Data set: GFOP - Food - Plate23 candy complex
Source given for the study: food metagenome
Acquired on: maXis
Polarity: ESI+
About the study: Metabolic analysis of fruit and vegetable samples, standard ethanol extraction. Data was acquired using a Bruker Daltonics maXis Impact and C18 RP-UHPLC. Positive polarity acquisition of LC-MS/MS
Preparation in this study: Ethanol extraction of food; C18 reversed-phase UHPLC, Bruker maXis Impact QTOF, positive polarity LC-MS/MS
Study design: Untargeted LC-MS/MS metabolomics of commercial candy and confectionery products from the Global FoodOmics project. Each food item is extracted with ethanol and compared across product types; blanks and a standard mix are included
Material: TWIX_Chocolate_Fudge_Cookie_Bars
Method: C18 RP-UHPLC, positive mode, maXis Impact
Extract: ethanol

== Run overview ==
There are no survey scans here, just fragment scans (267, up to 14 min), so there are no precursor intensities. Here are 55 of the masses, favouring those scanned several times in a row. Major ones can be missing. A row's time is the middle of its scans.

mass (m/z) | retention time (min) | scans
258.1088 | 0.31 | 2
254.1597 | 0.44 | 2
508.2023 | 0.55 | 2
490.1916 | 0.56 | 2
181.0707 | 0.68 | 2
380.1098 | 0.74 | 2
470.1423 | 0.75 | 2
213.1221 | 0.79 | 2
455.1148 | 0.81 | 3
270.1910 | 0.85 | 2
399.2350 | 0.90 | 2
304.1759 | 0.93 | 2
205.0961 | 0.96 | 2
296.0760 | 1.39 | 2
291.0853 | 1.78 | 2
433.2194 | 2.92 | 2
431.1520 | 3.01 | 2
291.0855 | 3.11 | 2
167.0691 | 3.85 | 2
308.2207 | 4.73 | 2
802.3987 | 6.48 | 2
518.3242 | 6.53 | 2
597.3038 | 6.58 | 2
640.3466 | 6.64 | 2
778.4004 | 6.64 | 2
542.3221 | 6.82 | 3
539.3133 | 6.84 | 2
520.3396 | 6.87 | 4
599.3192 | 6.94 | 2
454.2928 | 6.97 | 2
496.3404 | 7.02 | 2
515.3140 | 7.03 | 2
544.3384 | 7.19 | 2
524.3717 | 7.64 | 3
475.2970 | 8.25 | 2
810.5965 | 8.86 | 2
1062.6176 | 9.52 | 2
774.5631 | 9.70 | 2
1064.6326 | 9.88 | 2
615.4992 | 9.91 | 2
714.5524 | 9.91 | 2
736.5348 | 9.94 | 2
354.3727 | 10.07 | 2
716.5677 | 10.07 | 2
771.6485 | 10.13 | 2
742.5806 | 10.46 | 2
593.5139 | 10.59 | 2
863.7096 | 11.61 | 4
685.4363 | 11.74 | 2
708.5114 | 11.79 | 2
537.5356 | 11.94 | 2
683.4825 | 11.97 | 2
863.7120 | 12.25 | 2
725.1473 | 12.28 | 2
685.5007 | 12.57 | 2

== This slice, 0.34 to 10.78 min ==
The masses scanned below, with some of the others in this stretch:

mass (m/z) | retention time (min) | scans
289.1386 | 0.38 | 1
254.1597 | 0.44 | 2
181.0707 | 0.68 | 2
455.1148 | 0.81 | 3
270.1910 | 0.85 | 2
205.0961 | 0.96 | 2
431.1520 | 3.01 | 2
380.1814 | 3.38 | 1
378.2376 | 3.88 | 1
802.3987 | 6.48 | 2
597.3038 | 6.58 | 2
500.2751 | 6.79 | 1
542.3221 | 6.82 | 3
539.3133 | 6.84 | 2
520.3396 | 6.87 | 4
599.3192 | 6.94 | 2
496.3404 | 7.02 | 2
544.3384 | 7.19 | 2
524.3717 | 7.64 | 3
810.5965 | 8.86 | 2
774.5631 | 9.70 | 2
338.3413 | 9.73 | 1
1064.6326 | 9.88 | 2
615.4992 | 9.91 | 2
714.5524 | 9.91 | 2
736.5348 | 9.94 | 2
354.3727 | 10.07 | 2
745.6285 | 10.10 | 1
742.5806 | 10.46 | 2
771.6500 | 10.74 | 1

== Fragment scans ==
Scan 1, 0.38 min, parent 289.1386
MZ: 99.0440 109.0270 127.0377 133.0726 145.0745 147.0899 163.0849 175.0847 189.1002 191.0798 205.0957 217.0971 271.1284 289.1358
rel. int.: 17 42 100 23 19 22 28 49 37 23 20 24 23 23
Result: Ion C12H21N2O6+, likely [M+H]+ of C12H20N2O6; structure open. Class: Diazines.
Chance of each structure for C12H20N2O6 [M+H]+:
  1-[5-(3,4-dihydroxybutyl)pyrazin-2-yl]butane-1,2,3,4-tetrol, OCC(O)CCc1cnc(C(O)C(O)C(O)CO)cn1: 0.10
  OCCC(O)Cc1cnc(C(O)C(O)C(O)CO)cn1: 0.06
  CC(O)C(O)Cc1cnc(C(O)C(O)C(O)CO)cn1 (in silico): 0.03
  other: 0.81
Annotated peaks:
  289.1358 = C12H21N2O6+ (precursor)
  271.1284 = C12H19N2O5+ loss of H2O
  217.0971 = C12H13N2O2+
  205.0957 = C11H13N2O2+
  191.0798 = C10H11N2O2+
  189.1002 = C11H13N2O+
  175.0847 = C10H11N2O+
  163.0849 = C9H11N2O+
  147.0899 = C9H11N2+
  145.0745 = C9H9N2+
  127.0377 = C6H7O3+
  109.0270 = C6H5O2+
  99.0440 = C5H7O2+

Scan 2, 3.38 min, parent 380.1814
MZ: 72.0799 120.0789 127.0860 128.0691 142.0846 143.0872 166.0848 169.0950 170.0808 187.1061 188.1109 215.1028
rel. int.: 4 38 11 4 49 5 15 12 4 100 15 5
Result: [M+H]+ of C18H25N3O6; a weak lead is Asp-Val-Phe, CC(C)C(NC(=O)C(N)CC(=O)O)C(=O)NC(Cc1ccccc1)C(=O)O or something close to it. Class: Polypeptides.
Annotated peaks:
  187.1061 = C8H15N2O3+
  170.0808 = C8H12NO3+
  169.0950 = C8H13N2O2+
  166.0848 = C9H12NO2+
  142.0846 = C7H12NO2+
  128.0691 = C6H10NO2+
  127.0860 = C6H11N2O+
  120.0789 = C8H10N+
  72.0799 = C4H10N+

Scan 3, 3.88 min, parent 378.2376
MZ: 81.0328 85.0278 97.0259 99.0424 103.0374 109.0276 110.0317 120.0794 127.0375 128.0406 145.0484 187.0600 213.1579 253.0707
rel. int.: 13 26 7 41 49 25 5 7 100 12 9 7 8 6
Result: Best ion formula, uncertain: C20H32N3O4+.
Annotated peaks:
  213.1579 = C11H21N2O2+
  145.0484 = C6H9O4+
  127.0375 = C6H7O3+
  120.0794 = C8H10N+
  109.0276 = C6H5O2+
  103.0374 = C4H7O3+
  99.0424 = C5H7O2+
  85.0278 = C4H5O2+
  81.0328 = C5H5O+

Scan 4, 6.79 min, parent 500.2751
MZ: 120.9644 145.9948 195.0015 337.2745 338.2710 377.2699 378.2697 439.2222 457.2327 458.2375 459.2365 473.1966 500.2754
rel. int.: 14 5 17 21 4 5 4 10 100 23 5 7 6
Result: Ion C23H44NNaO7P+, likely [M+Na]+ of C23H44NO7P; structure open. Class: Glycerophospholipids. This scan alone may not settle the call.
Annotated peaks:
  500.2754 = C23H44NNaO7P+ (precursor)
  457.2327 = C21H39NaO7P+ loss of C2H5N
  439.2222 = C21H37NaO6P+ loss of C2H7NO
  145.9948 = C2H6NNaO3P+

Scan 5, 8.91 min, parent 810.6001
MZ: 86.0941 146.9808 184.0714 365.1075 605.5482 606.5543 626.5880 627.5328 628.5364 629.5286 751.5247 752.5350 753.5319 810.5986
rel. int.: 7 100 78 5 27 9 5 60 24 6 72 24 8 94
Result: Best ion formula, uncertain: C44H86NNaO8P+. This scan alone may not settle the call.
Annotated peaks:
  810.5986 = C44H86NNaO8P+ (precursor)
  751.5247 = C41H77NaO8P+ loss of C3H9N
  146.9808 = C2H5NaO4P+
  86.0941 = C5H12N+

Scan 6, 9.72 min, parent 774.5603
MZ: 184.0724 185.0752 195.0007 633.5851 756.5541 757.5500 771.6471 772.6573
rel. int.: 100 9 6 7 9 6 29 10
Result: Best ion formula, uncertain: C42H81NO9P+.
Annotated peaks:
  756.5541 = C42H79NO8P+ loss of H2O

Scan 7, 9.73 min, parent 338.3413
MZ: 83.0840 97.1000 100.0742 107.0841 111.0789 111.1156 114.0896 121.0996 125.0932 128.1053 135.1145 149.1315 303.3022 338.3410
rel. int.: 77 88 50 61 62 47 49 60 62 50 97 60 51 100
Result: Ion C22H44NO+, likely [M+H]+ of C22H43NO; structure open. Class: Fatty Acyls.
Annotated peaks:
  338.3410 = C22H44NO+ (precursor)
  303.3022 = C22H39+ loss of H2O + NH3
  149.1315 = C11H17+
  135.1145 = C10H15+
  128.1053 = C7H14NO+
  125.0932 = C8H13O+
  121.0996 = C9H13+
  114.0896 = C6H12NO+
  111.1156 = C8H15+
  111.0789 = C7H11O+
  107.0841 = C8H11+
  100.0742 = C5H10NO+
  97.1000 = C7H13+
  83.0840 = C6H11+

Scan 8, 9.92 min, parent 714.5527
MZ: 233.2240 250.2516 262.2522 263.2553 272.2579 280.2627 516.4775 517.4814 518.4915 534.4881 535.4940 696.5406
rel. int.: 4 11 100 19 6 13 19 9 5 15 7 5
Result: A weak lead: HexCer 34:2;O3, C40H75NO9, [M+H]+.
Annotated peaks:
  696.5406 = C40H74NO8+ loss of H2O
  534.4881 = C34H64NO3+
  518.4915 = C34H64NO2+
  516.4775 = C34H62NO2+
  280.2627 = C18H34NO+
  272.2579 = C16H34NO2+
  262.2522 = C18H32N+
  250.2516 = C17H32N+
  233.2240 = C17H29+

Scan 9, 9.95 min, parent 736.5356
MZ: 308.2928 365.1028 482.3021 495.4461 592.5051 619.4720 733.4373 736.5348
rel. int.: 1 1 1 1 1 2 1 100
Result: Appears at about the same time as scan 8, and together they fit one molecule, C40H75NO9, as [M+H]+ there and [M+Na]+ here. A weak lead: HexCer 34:2;O3, C40H75NO9, [M+Na]+. Another ion of the same compound would help confirm this.
Annotated peaks:
  736.5348 = C40H75NNaO9+ (precursor)
  619.4720 = C34H67O9+
  495.4461 = C33H60NaO+

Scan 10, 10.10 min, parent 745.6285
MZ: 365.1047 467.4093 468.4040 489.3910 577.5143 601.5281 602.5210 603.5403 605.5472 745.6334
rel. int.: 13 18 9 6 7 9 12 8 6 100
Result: Best ion formula, uncertain: C45H86NaO6+.
Annotated peaks:
  745.6334 = C45H86NaO6+ (precursor)
  603.5403 = C43H71O+
  601.5281 = C36H73O6+
  489.3910 = C29H54NaO4+
  467.4093 = C29H55O4+

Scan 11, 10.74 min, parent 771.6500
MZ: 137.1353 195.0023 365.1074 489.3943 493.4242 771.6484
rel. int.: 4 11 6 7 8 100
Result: Best ion formula, uncertain: C49H87O6+.

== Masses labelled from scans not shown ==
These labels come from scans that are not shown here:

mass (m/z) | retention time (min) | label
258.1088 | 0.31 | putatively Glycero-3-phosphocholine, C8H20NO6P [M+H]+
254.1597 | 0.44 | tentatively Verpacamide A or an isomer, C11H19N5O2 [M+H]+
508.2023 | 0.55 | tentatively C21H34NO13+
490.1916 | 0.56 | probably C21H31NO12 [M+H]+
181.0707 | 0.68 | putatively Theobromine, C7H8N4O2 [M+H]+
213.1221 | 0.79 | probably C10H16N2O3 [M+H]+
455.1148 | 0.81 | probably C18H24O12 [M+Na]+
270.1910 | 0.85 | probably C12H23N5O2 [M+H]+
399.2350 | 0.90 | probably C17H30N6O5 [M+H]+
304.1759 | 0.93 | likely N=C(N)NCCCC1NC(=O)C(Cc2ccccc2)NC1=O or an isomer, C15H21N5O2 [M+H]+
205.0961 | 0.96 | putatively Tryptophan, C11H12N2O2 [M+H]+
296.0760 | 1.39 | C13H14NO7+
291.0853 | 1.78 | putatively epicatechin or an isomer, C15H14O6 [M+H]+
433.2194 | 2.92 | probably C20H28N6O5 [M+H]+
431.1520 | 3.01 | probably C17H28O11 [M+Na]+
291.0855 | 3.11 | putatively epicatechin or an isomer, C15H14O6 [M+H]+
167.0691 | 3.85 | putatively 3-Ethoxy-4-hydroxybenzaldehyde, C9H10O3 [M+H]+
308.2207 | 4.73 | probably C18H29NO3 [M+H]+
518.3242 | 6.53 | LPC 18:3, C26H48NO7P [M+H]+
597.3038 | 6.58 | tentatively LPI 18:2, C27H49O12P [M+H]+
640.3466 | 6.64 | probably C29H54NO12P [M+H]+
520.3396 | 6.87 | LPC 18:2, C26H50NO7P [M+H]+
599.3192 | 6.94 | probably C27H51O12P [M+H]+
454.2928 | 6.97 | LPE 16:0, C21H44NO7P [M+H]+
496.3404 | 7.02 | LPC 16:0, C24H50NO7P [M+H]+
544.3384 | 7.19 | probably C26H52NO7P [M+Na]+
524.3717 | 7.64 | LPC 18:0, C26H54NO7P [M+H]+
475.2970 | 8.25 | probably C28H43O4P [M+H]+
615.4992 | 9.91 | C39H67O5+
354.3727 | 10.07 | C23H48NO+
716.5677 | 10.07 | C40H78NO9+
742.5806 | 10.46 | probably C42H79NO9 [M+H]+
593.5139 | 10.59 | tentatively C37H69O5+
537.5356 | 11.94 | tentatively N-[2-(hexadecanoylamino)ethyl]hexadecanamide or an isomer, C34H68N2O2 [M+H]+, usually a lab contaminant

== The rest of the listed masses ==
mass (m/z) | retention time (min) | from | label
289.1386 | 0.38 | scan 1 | probably C12H20N2O6 [M+H]+
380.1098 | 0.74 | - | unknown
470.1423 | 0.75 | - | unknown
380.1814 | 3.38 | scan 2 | tentatively Asp-Val-Phe or an isomer, C18H25N3O6 [M+H]+
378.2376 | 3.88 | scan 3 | tentatively C20H32N3O4+
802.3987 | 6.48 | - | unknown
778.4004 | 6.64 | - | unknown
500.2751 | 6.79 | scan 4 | probably C23H44NO7P [M+Na]+
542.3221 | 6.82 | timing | probably [M+Na]+ of the molecule that gives 520.3396 (LPC 18:2)
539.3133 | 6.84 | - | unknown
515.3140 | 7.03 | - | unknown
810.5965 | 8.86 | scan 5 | tentatively C44H86NNaO8P+
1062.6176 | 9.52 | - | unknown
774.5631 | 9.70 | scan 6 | tentatively C42H81NO9P+
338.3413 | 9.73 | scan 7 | probably C22H43NO [M+H]+
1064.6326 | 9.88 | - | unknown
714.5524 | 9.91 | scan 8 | tentatively HexCer 34:2;O3, C40H75NO9 [M+H]+
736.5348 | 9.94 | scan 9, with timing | probably [M+Na]+ of the molecule that gives 714.5524 (tentatively HexCer 34:2;O3)
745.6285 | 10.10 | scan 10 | tentatively C45H86NaO6+
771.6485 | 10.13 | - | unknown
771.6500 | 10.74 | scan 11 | tentatively C49H87O6+
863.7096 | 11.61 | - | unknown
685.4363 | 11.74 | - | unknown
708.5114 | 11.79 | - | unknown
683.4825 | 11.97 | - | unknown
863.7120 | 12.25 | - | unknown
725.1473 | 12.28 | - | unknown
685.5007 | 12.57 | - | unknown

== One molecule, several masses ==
- At 6.87 min, 2 masses probably come from one molecule, LPC 18:2 (C26H50NO7P): 520.3396 [M+H]+ and 542.3221 [M+Na]+.
- At 9.91 min, 2 masses probably come from one molecule, tentatively HexCer 34:2;O3 (C40H75NO9): 714.5524 [M+H]+ and 736.5348 [M+Na]+.